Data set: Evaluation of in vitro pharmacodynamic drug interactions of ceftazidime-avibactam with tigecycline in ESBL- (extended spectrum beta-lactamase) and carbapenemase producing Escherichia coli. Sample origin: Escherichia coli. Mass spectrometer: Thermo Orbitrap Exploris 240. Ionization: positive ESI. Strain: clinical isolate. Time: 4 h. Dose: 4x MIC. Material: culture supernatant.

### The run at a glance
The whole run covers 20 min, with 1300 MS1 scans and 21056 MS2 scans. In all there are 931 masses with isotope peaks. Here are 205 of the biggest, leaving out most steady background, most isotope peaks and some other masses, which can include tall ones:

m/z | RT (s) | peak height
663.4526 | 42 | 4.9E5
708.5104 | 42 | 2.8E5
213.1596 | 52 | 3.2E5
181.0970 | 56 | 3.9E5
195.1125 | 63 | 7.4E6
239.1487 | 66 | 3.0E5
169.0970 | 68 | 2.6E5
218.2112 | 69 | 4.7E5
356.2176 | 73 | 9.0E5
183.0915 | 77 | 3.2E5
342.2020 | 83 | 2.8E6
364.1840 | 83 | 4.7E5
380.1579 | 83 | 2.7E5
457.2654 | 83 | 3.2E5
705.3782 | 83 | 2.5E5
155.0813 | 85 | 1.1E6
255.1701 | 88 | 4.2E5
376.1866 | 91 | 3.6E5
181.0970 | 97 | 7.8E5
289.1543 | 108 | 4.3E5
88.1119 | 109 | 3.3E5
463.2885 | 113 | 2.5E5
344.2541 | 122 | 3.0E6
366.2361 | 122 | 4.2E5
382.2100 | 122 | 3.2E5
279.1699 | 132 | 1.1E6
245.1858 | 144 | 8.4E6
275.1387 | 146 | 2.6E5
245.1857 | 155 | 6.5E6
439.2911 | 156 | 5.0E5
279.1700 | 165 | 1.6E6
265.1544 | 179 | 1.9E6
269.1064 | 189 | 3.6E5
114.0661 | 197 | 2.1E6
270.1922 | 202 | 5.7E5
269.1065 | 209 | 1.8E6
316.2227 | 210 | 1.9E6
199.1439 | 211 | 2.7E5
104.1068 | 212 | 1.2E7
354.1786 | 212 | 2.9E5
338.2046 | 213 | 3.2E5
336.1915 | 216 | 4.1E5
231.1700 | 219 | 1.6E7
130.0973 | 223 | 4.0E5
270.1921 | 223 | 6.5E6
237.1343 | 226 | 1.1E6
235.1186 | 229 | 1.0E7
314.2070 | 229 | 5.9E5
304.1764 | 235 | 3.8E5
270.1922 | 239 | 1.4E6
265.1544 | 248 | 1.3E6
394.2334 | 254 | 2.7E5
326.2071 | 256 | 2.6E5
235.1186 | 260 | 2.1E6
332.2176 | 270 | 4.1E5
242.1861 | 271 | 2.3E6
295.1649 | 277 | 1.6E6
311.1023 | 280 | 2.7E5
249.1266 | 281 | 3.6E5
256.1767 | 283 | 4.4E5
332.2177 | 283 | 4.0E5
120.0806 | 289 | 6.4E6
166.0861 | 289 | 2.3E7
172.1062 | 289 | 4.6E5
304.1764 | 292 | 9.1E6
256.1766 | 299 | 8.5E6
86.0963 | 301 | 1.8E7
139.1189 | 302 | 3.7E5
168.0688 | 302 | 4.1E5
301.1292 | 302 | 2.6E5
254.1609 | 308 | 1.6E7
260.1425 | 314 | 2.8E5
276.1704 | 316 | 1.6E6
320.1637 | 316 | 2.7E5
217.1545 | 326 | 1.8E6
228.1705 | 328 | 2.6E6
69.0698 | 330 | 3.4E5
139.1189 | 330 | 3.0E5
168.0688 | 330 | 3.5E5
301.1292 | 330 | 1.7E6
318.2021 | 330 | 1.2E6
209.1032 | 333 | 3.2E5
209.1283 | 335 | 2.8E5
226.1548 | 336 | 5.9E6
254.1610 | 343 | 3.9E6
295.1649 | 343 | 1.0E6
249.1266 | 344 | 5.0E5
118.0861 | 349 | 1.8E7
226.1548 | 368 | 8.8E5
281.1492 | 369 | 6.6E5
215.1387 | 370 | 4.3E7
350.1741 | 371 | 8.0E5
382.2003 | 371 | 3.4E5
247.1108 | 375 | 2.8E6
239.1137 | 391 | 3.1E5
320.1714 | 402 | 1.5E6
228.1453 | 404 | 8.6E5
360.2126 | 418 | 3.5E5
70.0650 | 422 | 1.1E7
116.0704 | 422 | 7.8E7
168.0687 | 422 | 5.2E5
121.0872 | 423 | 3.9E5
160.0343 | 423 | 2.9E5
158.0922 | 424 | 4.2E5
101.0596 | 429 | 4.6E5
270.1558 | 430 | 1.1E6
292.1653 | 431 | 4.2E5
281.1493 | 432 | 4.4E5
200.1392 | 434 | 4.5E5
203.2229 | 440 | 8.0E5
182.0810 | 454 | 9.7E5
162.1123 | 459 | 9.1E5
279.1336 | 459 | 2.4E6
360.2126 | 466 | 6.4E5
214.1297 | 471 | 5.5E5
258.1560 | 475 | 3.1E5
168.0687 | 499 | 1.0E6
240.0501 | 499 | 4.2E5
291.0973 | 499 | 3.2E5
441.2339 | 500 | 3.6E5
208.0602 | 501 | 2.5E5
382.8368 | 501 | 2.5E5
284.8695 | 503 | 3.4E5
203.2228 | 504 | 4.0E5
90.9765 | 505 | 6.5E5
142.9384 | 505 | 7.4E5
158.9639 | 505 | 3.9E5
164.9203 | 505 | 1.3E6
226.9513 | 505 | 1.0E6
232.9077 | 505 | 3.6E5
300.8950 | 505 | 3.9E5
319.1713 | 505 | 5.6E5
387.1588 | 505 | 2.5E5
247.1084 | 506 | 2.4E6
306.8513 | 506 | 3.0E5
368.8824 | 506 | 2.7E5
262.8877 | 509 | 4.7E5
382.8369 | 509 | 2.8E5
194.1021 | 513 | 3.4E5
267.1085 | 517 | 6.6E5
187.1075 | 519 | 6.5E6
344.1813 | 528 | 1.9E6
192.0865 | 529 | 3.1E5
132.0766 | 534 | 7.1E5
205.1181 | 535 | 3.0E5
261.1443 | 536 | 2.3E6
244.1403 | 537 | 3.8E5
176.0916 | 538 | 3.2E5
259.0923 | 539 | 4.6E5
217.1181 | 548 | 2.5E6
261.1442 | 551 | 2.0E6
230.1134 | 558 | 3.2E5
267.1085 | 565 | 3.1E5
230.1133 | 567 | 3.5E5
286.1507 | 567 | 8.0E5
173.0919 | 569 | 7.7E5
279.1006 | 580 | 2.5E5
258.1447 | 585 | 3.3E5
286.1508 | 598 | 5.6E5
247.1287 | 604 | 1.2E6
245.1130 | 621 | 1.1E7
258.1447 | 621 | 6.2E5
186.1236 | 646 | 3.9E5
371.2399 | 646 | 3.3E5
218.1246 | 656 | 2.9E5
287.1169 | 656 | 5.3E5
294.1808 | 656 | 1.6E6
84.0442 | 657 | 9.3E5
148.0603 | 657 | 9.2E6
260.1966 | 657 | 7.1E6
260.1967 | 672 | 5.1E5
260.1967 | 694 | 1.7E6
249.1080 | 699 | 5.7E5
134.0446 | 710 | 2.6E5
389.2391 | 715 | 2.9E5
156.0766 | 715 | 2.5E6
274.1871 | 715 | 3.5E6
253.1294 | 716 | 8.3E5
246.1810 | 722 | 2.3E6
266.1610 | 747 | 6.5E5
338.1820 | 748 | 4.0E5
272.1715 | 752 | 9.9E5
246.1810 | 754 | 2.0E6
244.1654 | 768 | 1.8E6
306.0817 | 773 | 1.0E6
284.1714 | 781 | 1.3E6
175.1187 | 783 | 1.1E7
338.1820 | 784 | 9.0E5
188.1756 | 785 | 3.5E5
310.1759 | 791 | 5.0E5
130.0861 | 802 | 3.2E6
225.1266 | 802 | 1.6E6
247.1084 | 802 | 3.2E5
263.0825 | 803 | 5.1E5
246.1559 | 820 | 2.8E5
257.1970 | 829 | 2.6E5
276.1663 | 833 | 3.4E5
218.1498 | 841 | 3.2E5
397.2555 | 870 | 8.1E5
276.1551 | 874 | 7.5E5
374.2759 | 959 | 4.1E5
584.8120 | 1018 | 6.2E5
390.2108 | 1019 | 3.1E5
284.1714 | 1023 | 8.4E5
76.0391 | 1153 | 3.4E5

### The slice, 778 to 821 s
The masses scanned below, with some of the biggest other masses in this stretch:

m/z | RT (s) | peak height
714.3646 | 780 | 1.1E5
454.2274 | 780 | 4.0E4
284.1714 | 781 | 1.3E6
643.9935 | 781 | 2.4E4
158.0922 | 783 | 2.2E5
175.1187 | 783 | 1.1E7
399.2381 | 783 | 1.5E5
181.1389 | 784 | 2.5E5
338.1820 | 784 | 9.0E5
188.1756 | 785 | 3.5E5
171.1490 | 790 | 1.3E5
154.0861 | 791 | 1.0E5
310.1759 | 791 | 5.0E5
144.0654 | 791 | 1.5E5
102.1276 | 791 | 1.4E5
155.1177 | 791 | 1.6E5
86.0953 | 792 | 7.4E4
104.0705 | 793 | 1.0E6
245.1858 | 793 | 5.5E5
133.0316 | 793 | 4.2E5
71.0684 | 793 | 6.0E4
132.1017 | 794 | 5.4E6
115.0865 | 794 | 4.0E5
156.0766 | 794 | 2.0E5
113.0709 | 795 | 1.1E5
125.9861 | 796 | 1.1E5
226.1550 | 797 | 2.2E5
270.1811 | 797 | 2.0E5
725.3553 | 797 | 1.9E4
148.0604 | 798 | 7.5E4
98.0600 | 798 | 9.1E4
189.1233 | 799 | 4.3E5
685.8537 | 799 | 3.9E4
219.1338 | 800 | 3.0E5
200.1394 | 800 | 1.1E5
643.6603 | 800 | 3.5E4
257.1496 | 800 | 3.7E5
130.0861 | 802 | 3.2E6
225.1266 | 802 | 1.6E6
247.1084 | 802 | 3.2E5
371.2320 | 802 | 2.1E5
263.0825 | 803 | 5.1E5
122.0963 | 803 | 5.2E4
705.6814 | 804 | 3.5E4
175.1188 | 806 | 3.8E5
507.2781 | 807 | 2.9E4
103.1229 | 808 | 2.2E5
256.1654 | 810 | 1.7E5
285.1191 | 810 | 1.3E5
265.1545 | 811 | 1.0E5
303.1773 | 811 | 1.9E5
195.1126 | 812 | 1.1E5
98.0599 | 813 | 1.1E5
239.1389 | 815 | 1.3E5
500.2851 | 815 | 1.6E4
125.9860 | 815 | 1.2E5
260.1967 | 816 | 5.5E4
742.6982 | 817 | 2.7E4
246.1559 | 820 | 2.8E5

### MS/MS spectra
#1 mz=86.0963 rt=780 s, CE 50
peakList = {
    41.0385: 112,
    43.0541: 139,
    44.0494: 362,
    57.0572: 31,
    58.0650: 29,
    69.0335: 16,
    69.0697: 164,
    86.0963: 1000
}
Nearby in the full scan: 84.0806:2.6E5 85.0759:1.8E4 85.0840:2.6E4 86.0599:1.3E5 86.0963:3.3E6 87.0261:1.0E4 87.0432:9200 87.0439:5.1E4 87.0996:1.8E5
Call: The ion is C5H12N+. May be an in-source fragment. Estimated probability 1.00.
Assigned peaks:
- 41.0385: C3H5+ (C2H7N lost)
- 43.0541: C3H7+ (C2H5N lost)
- 44.0494: C2H6N+ (C3H6 lost)
- 58.0650: C3H8N+ (C2H4 lost)
- 69.0697: C5H9+ (NH3 lost)
- 86.0963: precursor

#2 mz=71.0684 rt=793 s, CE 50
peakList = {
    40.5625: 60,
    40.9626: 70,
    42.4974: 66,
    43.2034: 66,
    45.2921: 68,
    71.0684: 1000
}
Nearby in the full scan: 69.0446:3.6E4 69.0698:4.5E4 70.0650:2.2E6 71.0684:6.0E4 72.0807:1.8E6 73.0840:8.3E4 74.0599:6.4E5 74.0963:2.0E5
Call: The ion is C4H8N+. What was isolated is the M+1 isotope of that ion.

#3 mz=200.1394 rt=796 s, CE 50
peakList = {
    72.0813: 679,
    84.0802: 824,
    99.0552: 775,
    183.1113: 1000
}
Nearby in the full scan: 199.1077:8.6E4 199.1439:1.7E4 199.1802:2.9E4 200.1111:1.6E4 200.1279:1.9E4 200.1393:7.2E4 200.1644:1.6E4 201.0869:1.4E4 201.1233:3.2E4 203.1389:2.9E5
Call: Best ion formula, uncertain: C9H18N3O2+. This ion alone may not settle the call. Estimated probability 0.51.
Assigned peaks:
- 72.0813: C4H10N+
- 84.0802: C5H10N+
- 99.0552: C4H7N2O+

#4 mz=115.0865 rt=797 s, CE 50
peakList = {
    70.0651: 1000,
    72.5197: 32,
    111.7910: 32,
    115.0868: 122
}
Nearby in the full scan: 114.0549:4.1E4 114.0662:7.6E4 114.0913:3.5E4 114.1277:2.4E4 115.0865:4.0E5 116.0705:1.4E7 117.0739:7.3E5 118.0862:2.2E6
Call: The ion is C5H11N2O+. Estimated probability 0.98. Class: Carboxylic acids and derivatives. A better scan would help confirm this.
Assigned peaks:
- 70.0651: C4H8N+ (CH3NO lost)
- 115.0868: precursor

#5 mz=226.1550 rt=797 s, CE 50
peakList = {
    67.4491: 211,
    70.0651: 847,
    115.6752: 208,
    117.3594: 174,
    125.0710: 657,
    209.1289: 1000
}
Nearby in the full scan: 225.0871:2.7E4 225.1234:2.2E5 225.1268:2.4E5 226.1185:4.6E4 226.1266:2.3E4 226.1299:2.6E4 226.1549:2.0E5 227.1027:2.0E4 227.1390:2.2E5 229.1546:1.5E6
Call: C11H20N3O2+; most likely C11H19N3O2 as [M+H]+. No structure assigned. Estimated probability 0.80. Class: Carboxylic acids and derivatives.
Assigned peaks:
- 70.0651: C4H8N+
- 125.0710: C6H9N2O+
- 209.1289: C11H17N2O2+ (NH3 lost)

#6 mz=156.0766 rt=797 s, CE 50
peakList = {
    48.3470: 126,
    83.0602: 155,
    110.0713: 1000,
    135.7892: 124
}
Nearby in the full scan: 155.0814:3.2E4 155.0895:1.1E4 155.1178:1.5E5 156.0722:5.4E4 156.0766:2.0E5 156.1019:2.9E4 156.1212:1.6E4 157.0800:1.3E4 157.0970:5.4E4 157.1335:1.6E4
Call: [M+H]+ of C6H9N3O2; probably histidine, NC(Cc1c[nH]cn1)C(=O)O or a near isomer. Estimated probability 0.71.
Ranked candidates for C6H9N3O2 [M+H]+:
- 45% histidine, NC(Cc1c[nH]cn1)C(=O)O
- 55% other
Assigned peaks:
- 83.0602: C4H7N2+ (C2H3NO2 lost)
- 110.0713: C5H8N3+ (CH2O2 lost)

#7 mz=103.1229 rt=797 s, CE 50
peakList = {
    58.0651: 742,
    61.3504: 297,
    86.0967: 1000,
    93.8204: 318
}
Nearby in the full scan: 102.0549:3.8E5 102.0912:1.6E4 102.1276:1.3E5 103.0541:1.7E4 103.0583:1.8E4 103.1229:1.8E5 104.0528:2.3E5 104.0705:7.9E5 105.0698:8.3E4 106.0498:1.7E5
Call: C5H15N2+; most likely C5H14N2 as [M+H]+. No structure assigned. Estimated probability 0.99. Class: Organonitrogen compounds.
Ranked candidates for C5H14N2 [M+H]+:
- 18% Dimethylaminopropylamine, CN(C)CCCN
- 4% N'-ethylpropane-1,3-diamine, CCNCCCN
- 78% other
Assigned peaks:
- 58.0651: C3H8N+ (C2H7N lost)
- 86.0967: C5H12N+ (NH3 lost)

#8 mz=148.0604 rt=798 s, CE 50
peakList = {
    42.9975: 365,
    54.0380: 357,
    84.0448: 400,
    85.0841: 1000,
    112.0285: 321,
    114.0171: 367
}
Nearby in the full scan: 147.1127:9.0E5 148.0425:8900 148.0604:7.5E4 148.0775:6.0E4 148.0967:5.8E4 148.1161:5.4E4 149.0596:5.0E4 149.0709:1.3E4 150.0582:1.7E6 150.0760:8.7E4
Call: Best ion formula, uncertain: C5H10NO4+. Much of the strong signal is not assigned to this ion. The spectrum may be mixed.

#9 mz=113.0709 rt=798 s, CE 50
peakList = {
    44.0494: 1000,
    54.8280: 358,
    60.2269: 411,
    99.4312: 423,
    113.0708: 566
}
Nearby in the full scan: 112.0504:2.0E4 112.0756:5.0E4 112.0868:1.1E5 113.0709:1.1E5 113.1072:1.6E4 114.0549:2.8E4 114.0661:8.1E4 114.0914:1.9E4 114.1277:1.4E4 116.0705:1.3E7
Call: The ion is C5H9N2O+. A better scan would help confirm this.

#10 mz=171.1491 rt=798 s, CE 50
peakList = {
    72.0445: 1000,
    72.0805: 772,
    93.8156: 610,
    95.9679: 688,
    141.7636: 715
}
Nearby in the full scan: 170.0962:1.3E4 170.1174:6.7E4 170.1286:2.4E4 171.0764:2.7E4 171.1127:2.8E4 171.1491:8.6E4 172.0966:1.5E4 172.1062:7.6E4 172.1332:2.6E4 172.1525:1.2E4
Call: C9H19N2O+; most likely C9H18N2O as [M+H]+. No structure assigned. Much of the strong signal is not assigned to this ion.

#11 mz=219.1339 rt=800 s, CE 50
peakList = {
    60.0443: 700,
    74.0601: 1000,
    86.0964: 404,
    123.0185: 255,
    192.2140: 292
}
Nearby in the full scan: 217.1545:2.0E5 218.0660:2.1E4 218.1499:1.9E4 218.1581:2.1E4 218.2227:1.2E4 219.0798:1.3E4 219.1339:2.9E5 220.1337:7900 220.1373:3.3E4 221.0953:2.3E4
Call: C9H19N2O4+; most likely C9H18N2O4 as [M+H]+. No structure assigned. Estimated probability 0.78. Class: Carboxylic acids and derivatives.
Assigned peaks:
- 60.0443: C2H6NO+
- 74.0601: C3H8NO+
- 86.0964: C5H12N+

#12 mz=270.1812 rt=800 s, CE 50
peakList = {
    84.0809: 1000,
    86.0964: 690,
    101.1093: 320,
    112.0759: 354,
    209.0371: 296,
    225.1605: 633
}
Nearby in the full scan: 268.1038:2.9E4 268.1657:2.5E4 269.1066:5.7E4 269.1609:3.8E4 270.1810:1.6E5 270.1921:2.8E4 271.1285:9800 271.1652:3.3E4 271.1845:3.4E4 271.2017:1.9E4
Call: Best ion formula, uncertain: C13H24N3O3+. Estimated probability 0.57.
Assigned peaks:
- 84.0809: C5H10N+
- 86.0964: C5H12N+
- 112.0759: C6H10NO+
- 225.1605: C12H21N2O2+ (CH3NO lost)

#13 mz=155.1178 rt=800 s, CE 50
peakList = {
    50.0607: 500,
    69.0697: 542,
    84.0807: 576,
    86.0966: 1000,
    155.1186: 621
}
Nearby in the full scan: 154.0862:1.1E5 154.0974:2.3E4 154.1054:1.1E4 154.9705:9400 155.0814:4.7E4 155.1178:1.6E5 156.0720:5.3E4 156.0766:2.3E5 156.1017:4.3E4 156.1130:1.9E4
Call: C8H15N2O+; most likely C8H14N2O as [M+H]+. No structure assigned. Estimated probability 0.85.
Assigned peaks:
- 69.0697: C5H9+ (C3H6N2O lost)
- 84.0807: C5H10N+ (C3H5NO lost)
- 86.0966: C5H12N+ (C3H3NO lost)
- 155.1186: precursor

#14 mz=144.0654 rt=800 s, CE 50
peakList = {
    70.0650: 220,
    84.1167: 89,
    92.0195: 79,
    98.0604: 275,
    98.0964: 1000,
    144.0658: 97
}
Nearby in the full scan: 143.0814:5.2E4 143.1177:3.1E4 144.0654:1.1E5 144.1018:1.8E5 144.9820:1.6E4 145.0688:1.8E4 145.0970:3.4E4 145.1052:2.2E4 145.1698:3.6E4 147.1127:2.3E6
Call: C6H10NO3+; most likely C6H9NO3 as [M+H]+. No structure assigned. Much of the strong signal is not assigned to this ion. The spectrum may be mixed.

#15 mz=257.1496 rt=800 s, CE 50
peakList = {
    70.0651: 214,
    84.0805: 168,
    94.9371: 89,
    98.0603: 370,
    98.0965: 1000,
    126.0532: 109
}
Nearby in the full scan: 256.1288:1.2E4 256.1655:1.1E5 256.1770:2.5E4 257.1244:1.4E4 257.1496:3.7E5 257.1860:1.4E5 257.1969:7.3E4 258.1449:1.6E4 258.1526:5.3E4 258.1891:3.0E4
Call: C12H21N2O4+; most likely C12H20N2O4 as [M+H]+. No structure assigned. Estimated probability 0.76. Class: Carboxylic acids and derivatives.
Ranked candidates for C12H20N2O4 [M+H]+:
- 10% CCC(C)C(NC(=O)CN1CCCC1=O)C(=O)O
- 6% CC(C)CC(NC(=O)C1CCCN1C=O)C(=O)O (in silico)
- 5% CCC(C)C(NC(=O)C1CCCN1C=O)C(=O)O (in silico)
- 3% CC(C)CC(NC(=O)CN1CCCC1=O)C(=O)O
- 76% other
Assigned peaks:
- 70.0651: C4H8N+
- 84.0805: C5H10N+
- 98.0603: C5H8NO+
- 98.0965: C6H12N+

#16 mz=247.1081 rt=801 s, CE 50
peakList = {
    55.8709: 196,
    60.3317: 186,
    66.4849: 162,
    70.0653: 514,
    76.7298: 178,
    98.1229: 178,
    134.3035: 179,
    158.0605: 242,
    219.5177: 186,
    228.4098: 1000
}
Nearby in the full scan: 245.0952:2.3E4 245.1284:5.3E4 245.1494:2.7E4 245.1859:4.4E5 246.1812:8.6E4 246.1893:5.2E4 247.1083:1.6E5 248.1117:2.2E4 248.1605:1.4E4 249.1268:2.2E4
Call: The ion is C8H20N2NaO3S+. This ion alone may not settle the call. Much of the strong signal is not assigned to this ion.

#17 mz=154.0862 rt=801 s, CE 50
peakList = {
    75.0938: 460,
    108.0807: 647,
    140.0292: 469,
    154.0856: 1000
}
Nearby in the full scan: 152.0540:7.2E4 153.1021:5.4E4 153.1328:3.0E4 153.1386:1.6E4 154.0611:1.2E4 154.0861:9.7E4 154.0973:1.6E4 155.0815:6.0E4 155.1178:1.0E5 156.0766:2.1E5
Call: The ion is C8H12NO2+.

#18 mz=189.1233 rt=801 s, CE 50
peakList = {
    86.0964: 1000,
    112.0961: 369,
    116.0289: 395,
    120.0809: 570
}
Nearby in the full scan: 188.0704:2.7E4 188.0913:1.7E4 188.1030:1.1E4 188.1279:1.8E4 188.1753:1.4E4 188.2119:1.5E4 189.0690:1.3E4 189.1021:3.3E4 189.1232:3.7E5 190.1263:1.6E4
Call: Best ion formula, uncertain: C8H17N2O3+.

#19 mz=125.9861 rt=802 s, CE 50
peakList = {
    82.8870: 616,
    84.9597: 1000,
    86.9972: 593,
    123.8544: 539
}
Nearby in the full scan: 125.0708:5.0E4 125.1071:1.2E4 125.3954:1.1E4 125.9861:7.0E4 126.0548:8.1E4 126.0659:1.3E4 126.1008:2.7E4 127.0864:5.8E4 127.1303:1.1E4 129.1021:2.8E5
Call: Likely inorganic or metal-containing ion. Estimated probability 0.65. The spectrum may be mixed.

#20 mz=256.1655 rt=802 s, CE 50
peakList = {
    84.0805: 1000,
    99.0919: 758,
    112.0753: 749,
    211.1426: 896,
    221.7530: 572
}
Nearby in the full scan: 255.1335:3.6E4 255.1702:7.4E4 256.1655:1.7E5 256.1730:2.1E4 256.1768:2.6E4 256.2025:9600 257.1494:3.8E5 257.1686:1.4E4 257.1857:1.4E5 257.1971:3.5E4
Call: The ion is C12H22N3O3+. Estimated probability 0.97. Class: Carboxylic acids and derivatives. A better scan would help confirm this.
Assigned peaks:
- 84.0805: C5H10N+
- 99.0919: C5H11N2+
- 112.0753: C6H10NO+

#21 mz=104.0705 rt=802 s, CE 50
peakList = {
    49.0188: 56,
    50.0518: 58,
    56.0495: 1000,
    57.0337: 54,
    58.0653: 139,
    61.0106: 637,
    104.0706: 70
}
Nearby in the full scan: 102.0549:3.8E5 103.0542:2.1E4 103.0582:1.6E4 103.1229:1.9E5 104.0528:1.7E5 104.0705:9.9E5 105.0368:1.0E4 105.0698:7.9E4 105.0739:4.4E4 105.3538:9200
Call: C4H10NO2+; most likely C4H9NO2 as [M+H]+. No structure assigned. Estimated probability 0.85.
Ranked candidates for C4H9NO2 [M+H]+:
- 11% (3-aminooxetan-3-yl)methanol, NC1(CO)COC1
- 89% other
Assigned peaks:
- 56.0495: C3H6N+ (CH4O2 lost)
- 57.0337: C3H5O+ (CH5NO lost)
- 58.0653: C3H8N+ (CH2O2 lost)
- 104.0706: precursor

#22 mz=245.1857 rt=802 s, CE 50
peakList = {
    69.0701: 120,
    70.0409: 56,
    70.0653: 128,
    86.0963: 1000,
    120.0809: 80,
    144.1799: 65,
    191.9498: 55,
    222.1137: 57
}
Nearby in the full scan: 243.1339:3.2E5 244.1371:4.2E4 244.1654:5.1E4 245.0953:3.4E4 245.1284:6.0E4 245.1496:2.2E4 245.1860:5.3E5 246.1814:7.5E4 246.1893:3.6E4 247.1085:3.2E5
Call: Tentatively H-Leu-Ile-OH, CCC(C)C(NC(=O)C(N)CC(C)C)C(=O)O or a related isomer (C12H24N2O3, [M+H]+). Estimated probability 0.56. Class: Carboxylic acids and derivatives.
Assigned peaks:
- 69.0701: C5H9+
- 70.0653: C4H8N+
- 86.0963: C5H12N+
- 120.0809: C8H10N+

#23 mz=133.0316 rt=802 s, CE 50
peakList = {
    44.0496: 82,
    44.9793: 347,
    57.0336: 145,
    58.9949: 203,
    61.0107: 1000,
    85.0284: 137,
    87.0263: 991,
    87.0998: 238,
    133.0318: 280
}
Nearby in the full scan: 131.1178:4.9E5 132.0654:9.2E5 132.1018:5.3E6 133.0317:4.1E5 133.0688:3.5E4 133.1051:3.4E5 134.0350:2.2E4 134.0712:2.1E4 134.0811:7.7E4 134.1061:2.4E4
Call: C5H9O2S+; most likely C5H8O2S as [M+H]+. No structure assigned. Estimated probability 0.73. The spectrum may be mixed.
Ranked candidates for C5H8O2S [M+H]+:
- 19% 3-methylsulfanyloxolan-2-one, CSC1CCOC1=O
- 81% other
Assigned peaks:
- 44.9793: CHS+ (C4H8O2 lost)
- 57.0336: C3H5O+ (C2H4OS lost)
- 58.9949: C2H3S+ (C3H6O2 lost)
- 61.0107: C2H5S+ (C3H4O2 lost)
- 85.0284: C4H5O2+ (CH4S lost)
- 87.0263: C4H7S+ (CH2O2 lost)
- 133.0318: precursor

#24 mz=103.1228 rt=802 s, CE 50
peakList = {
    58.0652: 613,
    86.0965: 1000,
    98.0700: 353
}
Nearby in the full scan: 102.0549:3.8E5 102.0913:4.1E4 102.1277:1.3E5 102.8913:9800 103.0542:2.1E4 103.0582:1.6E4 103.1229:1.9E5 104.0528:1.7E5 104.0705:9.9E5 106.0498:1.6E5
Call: C5H15N2+; most likely C5H14N2 as [M+H]+. No structure assigned. Estimated probability 0.82. Class: Organonitrogen compounds.
Ranked candidates for C5H14N2 [M+H]+:
- 25% Dimethylaminopropylamine, CN(C)CCCN
- 7% N-Isopropylethylenediamine, CC(C)NCCN
- 6% 2-N'-ethylpropane-2,2-diamine, CCNC(C)(C)N
- 62% other
Assigned peaks:
- 58.0652: C3H8N+ (C2H7N lost)
- 86.0965: C5H12N+ (NH3 lost)

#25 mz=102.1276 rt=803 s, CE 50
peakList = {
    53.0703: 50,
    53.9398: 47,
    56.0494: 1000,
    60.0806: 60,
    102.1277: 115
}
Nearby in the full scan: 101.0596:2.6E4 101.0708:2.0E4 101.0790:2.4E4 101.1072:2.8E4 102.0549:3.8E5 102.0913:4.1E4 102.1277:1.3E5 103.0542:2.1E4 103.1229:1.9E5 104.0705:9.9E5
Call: The ion is C6H16N+. The spectrum may be mixed.

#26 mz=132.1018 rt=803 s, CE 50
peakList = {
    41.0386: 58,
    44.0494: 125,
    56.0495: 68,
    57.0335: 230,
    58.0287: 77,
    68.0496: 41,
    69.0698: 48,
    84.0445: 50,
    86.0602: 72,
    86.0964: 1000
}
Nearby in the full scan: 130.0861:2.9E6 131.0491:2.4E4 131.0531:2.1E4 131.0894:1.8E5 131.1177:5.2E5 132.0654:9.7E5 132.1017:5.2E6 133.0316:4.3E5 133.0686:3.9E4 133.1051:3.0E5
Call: [M+H]+ of C6H13NO2; probably Leucine, CC(C)CC(N)C(=O)O or a near isomer. Estimated probability 0.84.
Assigned peaks:
- 41.0386: C3H5+ (C3H9NO2 lost)
- 44.0494: C2H6N+ (C4H8O2 lost)
- 56.0495: C3H6N+ (C3H8O2 lost)
- 57.0335: C3H5O+ (C3H9NO lost)
- 58.0287: C2H4NO+ (C4H10O lost)
- 68.0496: C4H6N+
- 69.0698: C5H9+ (CH5NO2 lost)
- 84.0445: C4H6NO+
- 86.0602: C4H8NO+ (C2H6O lost)
- 86.0964: C5H12N+ (CH2O2 lost)

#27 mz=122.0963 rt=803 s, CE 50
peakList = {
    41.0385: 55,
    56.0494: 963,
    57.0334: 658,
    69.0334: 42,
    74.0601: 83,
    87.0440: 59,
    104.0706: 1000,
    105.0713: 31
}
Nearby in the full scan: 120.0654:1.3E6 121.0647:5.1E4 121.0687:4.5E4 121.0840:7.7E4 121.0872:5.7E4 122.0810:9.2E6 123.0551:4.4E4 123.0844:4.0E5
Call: The ion is C8H12N+. The spectrum may be mixed.

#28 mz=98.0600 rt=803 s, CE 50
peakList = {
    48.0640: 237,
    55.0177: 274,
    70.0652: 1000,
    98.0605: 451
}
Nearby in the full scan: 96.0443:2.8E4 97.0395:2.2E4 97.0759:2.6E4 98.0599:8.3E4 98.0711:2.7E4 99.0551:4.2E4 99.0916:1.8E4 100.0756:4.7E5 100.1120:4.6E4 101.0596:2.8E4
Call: C5H8NO+; most likely C5H7NO as [M+H]+. No structure assigned. Estimated probability 0.74.
Ranked candidates:
- 9% Proline, O=C(O)C1CCCN1 as [M+H-H2O]+
- 4% 3-prop-2-enylaziridin-2-one, C=CCC1NC1=O as [M+H]+
- 87% other
Assigned peaks:
- 55.0177: C3H3O+ (C2H5N lost)
- 70.0652: C4H8N+ (CO lost)
- 98.0605: precursor

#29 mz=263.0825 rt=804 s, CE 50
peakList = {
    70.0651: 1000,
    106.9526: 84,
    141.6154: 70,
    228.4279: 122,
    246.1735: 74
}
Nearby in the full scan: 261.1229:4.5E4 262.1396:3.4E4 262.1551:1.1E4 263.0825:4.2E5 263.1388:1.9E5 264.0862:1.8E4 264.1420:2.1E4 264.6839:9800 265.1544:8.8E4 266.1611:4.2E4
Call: Appears at about the same time as scan 16, and the two masses fit one molecule, C8H20N2O3S, as [M+Na]+ there and [M+K]+ here. So this ion is probably C8H20KN2O3S+.
Assigned peaks:
- 70.0651: C4H8N+
- 106.9526: C3KO2+

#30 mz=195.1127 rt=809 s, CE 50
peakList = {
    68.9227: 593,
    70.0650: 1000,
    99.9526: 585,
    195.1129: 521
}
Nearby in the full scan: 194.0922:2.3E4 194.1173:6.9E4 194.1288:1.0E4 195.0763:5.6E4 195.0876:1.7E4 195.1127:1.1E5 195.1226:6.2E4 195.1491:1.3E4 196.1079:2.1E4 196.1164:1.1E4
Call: Best ion formula, uncertain: C10H15N2O2+. The spectrum may be mixed.

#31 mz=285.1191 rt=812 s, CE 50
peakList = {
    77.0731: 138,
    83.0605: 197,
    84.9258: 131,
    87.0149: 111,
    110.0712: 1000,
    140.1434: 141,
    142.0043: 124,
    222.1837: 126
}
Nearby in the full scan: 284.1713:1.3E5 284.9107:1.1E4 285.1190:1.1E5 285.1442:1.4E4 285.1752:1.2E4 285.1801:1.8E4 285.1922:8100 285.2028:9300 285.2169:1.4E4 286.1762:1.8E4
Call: Best ion formula, uncertain: C11H17N4O5+. Estimated probability 0.55.
Ranked candidates for C11H16N4O5 [M+H]+:
- 22% Histidylglutamic acid, NC(Cc1c[nH]cn1)C(=O)NC(CCC(=O)O)C(=O)O
- 6% gamma-Glu-His, NC(CCC(=O)NC(Cc1cnc[nH]1)C(=O)O)C(=O)O
- 72% other
Assigned peaks:
- 83.0605: C4H7N2+
- 110.0712: C5H8N3+

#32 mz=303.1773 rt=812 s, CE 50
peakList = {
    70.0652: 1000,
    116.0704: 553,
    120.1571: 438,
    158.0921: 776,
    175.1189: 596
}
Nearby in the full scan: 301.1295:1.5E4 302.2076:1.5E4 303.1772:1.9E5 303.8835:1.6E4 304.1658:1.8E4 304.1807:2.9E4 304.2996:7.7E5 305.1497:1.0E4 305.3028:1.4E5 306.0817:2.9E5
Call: The ion is C11H23N6O4+. A better scan would help confirm this. Estimated probability 0.97.
Assigned peaks:
- 70.0652: C4H8N+
- 116.0704: C5H10NO2+
- 158.0921: C6H12N3O2+
- 175.1189: C6H15N4O2+

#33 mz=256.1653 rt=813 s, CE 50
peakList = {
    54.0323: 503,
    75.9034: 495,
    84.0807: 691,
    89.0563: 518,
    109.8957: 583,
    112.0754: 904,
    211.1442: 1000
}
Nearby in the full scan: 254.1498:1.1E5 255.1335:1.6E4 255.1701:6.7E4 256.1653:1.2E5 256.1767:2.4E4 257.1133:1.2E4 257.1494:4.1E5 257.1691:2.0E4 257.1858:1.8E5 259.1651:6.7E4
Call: The ion is C12H22N3O3+. Estimated probability 0.97. Class: Carboxylic acids and derivatives. A better scan would help confirm this.
Assigned peaks:
- 84.0807: C5H10N+
- 112.0754: C6H10NO+
- 211.1442: C11H19N2O2+ (CH3NO lost)

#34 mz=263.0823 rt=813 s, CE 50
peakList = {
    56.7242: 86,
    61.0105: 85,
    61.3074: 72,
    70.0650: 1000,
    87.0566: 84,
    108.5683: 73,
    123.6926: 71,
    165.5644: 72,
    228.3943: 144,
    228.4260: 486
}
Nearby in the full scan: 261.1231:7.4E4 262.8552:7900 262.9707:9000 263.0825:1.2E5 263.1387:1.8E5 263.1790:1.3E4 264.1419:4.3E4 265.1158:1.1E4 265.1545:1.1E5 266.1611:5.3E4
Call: This mass peaks at the same time as that of scan 16, and the two masses fit one molecule, C8H20N2O3S, as [M+Na]+ there and [M+K]+ here. That would make the ion C8H20KN2O3S+.
Assigned peaks:
- 61.0105: C2H5S+
- 70.0650: C4H8N+

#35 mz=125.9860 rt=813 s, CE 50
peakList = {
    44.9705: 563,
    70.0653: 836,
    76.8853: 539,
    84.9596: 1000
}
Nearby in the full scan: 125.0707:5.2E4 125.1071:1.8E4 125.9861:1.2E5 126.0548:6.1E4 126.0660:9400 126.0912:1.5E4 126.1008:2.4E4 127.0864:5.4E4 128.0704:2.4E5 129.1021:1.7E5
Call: Likely inorganic or metal-containing ion. Estimated probability 0.65.

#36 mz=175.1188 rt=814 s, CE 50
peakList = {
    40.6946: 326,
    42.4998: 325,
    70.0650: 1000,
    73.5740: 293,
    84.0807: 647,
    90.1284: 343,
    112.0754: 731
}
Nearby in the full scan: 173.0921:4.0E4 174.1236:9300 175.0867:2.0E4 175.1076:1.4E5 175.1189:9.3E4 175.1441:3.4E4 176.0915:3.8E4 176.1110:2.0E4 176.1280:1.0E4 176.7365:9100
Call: C6H15N4O2+; most likely C6H14N4O2 as [M+H]+. No structure assigned. The spectrum may be mixed.

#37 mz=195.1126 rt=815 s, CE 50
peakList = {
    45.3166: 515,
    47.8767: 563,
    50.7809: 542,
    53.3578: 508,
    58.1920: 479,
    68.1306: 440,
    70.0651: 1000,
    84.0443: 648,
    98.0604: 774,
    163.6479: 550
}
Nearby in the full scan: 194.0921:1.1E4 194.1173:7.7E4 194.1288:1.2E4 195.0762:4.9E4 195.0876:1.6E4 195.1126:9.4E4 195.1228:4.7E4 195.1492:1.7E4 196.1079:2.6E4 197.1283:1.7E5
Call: The ion is C10H15N2O2+. Much of the strong signal is not assigned to this ion. The spectrum may be mixed.

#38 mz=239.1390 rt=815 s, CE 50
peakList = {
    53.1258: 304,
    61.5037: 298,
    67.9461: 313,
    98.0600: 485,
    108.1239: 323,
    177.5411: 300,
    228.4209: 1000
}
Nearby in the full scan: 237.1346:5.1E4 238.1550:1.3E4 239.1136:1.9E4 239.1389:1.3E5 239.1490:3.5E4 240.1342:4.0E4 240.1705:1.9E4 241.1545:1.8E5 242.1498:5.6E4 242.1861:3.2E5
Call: The ion is C12H19N2O3+. A better scan would help confirm this. Much of the strong signal is not assigned to this ion.

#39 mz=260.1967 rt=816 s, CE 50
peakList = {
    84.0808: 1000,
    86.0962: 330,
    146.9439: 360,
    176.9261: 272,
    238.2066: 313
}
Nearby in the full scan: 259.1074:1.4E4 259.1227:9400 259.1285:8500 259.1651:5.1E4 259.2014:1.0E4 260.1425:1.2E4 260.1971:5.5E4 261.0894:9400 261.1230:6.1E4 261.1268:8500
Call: C12H26N3O3+; most likely C12H25N3O3 as [M+H]+. No structure assigned. Estimated probability 0.91. Class: Carboxylic acids and derivatives. A better scan would help confirm this.
Assigned peaks:
- 84.0808: C5H10N+
- 86.0962: C5H12N+

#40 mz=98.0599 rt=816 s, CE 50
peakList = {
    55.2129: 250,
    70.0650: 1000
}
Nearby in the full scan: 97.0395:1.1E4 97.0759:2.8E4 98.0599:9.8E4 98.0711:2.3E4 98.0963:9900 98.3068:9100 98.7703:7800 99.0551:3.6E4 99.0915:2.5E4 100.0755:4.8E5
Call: The ion is C5H8NO+. This ion alone may not settle the call. Estimated probability 0.98.
Assigned peaks:
- 70.0650: C4H8N+ (CO lost)

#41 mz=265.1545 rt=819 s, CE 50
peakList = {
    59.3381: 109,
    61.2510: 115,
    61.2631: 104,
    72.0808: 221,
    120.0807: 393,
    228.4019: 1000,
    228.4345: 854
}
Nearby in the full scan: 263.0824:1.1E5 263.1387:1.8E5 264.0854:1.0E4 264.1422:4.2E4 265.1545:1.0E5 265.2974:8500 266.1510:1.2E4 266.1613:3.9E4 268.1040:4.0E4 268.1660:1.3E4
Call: [M+H]+ of C14H20N2O3; probably Phenylalanylvaline, CC(C)C(NC(=O)C(N)Cc1ccccc1)C(=O)O or a near isomer. Much of the strong signal is not assigned to this ion.

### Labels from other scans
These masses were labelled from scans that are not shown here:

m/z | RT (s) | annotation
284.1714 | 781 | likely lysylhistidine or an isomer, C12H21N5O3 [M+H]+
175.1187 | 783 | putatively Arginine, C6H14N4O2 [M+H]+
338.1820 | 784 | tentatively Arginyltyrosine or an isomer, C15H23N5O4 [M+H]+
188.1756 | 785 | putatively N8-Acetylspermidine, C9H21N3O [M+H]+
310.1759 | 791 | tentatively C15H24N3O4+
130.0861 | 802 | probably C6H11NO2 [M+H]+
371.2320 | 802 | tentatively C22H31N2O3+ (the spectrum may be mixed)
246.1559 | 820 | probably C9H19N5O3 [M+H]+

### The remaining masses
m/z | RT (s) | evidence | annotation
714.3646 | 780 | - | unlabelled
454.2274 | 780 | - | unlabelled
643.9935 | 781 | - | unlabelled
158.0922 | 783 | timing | probably [M+H-NH3]+ of the molecule that gives 175.1187 (putatively Arginine)
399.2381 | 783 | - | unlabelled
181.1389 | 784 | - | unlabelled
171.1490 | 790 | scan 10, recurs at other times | probably C9H18N2O [M+H]+ (the spectrum may be mixed) (perhaps background, or a peak's tail)
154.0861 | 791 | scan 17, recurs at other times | probably C8H12NO2+ (perhaps background, or a peak's tail)
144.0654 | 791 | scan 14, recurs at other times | probably C6H9NO3 [M+H]+ (the spectrum may be mixed) (perhaps background, or a peak's tail)
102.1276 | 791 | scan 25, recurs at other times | probably C6H16N+ (the spectrum may be mixed) (perhaps background, or a peak's tail)
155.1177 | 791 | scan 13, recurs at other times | probably C8H14N2O [M+H]+ (perhaps background, or a peak's tail)
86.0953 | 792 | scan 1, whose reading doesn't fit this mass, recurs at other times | unlabelled (perhaps background, or a peak's tail)
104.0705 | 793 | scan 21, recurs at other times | probably C4H9NO2 [M+H]+ (perhaps background, or a peak's tail)
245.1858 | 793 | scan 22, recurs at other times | tentatively H-Leu-Ile-OH or an isomer, C12H24N2O3 [M+H]+ (perhaps background, or a peak's tail)
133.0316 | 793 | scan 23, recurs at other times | probably C5H8O2S [M+H]+ (the spectrum may be mixed) (perhaps background, or a peak's tail)
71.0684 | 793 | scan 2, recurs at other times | perhaps an isotope peak of C4H8N+ (perhaps background, or a peak's tail)
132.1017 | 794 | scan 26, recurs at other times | likely Leucine or an isomer, C6H13NO2 [M+H]+ (perhaps background, or a peak's tail)
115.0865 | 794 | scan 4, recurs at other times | probably C5H11N2O+ (perhaps background, or a peak's tail)
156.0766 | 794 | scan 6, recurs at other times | likely histidine or an isomer, C6H9N3O2 [M+H]+ (perhaps background, or a peak's tail)
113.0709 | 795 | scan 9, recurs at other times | probably C5H9N2O+ (perhaps background, or a peak's tail)
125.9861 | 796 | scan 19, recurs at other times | probably an inorganic or metal-containing ion (perhaps background, or a peak's tail)
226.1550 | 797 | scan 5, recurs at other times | probably C11H19N3O2 [M+H]+ (perhaps background, or a peak's tail)
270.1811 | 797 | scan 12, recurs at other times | tentatively C13H24N3O3+ (perhaps background, or a peak's tail)
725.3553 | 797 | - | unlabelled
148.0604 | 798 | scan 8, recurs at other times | tentatively C5H10NO4+ (the spectrum may be mixed) (perhaps background, or a peak's tail)
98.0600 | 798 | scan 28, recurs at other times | probably C5H7NO [M+H]+ (perhaps background, or a peak's tail)
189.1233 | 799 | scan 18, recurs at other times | tentatively C8H17N2O3+ (perhaps background, or a peak's tail)
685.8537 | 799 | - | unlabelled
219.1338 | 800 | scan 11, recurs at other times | probably C9H18N2O4 [M+H]+ (perhaps background, or a peak's tail)
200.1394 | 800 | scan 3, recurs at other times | tentatively C9H18N3O2+ (perhaps background, or a peak's tail)
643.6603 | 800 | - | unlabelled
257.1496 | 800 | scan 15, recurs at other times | probably C12H20N2O4 [M+H]+ (perhaps background, or a peak's tail)
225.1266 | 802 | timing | probably [M+H]+ of the molecule that gives 263.0825 (C8H20N2O3S)
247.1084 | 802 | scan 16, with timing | probably [M+Na]+ of the molecule that gives 263.0825 (C8H20N2O3S)
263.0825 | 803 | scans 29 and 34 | probably C8H20KN2O3S+, which with 225.1266 and 247.1084 fits [M+K]+ of C8H20N2O3S
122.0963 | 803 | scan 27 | probably C8H12N+ (the spectrum may be mixed)
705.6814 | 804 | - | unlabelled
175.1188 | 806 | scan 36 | probably C6H14N4O2 [M+H]+ (the spectrum may be mixed)
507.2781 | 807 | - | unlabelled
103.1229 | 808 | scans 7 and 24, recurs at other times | probably C5H14N2 [M+H]+ (perhaps background, or a peak's tail)
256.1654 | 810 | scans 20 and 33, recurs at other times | probably C12H22N3O3+ (perhaps background, or a peak's tail)
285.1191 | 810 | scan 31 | tentatively C11H17N4O5+
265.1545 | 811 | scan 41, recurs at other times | likely Phenylalanylvaline or an isomer, C14H20N2O3 [M+H]+ (the spectrum may be mixed) (perhaps background, or a peak's tail)
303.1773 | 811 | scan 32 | probably C11H23N6O4+
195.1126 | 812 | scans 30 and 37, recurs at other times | tentatively C10H15N2O2+ (the spectrum may be mixed) (perhaps background, or a peak's tail)
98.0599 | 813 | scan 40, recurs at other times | probably C5H8NO+ (perhaps background, or a peak's tail)
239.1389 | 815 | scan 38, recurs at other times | probably C12H19N2O3+ (the spectrum may be mixed) (perhaps background, or a peak's tail)
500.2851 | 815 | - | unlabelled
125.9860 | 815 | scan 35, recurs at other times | probably an inorganic or metal-containing ion (perhaps background, or a peak's tail)
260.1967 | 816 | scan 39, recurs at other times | probably C12H25N3O3 [M+H]+ (perhaps background, or a peak's tail)
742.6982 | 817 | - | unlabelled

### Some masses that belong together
- At 783 s, 2 masses probably come from one molecule, putatively Arginine (C6H14N4O2): 175.1187 [M+H]+ and 158.0922 [M+H-NH3]+.
- At 803 s, 3 masses probably come from one molecule, C8H20N2O3S: 263.0825 [M+K]+, 225.1266 [M+H]+ and 247.1084 [M+Na]+.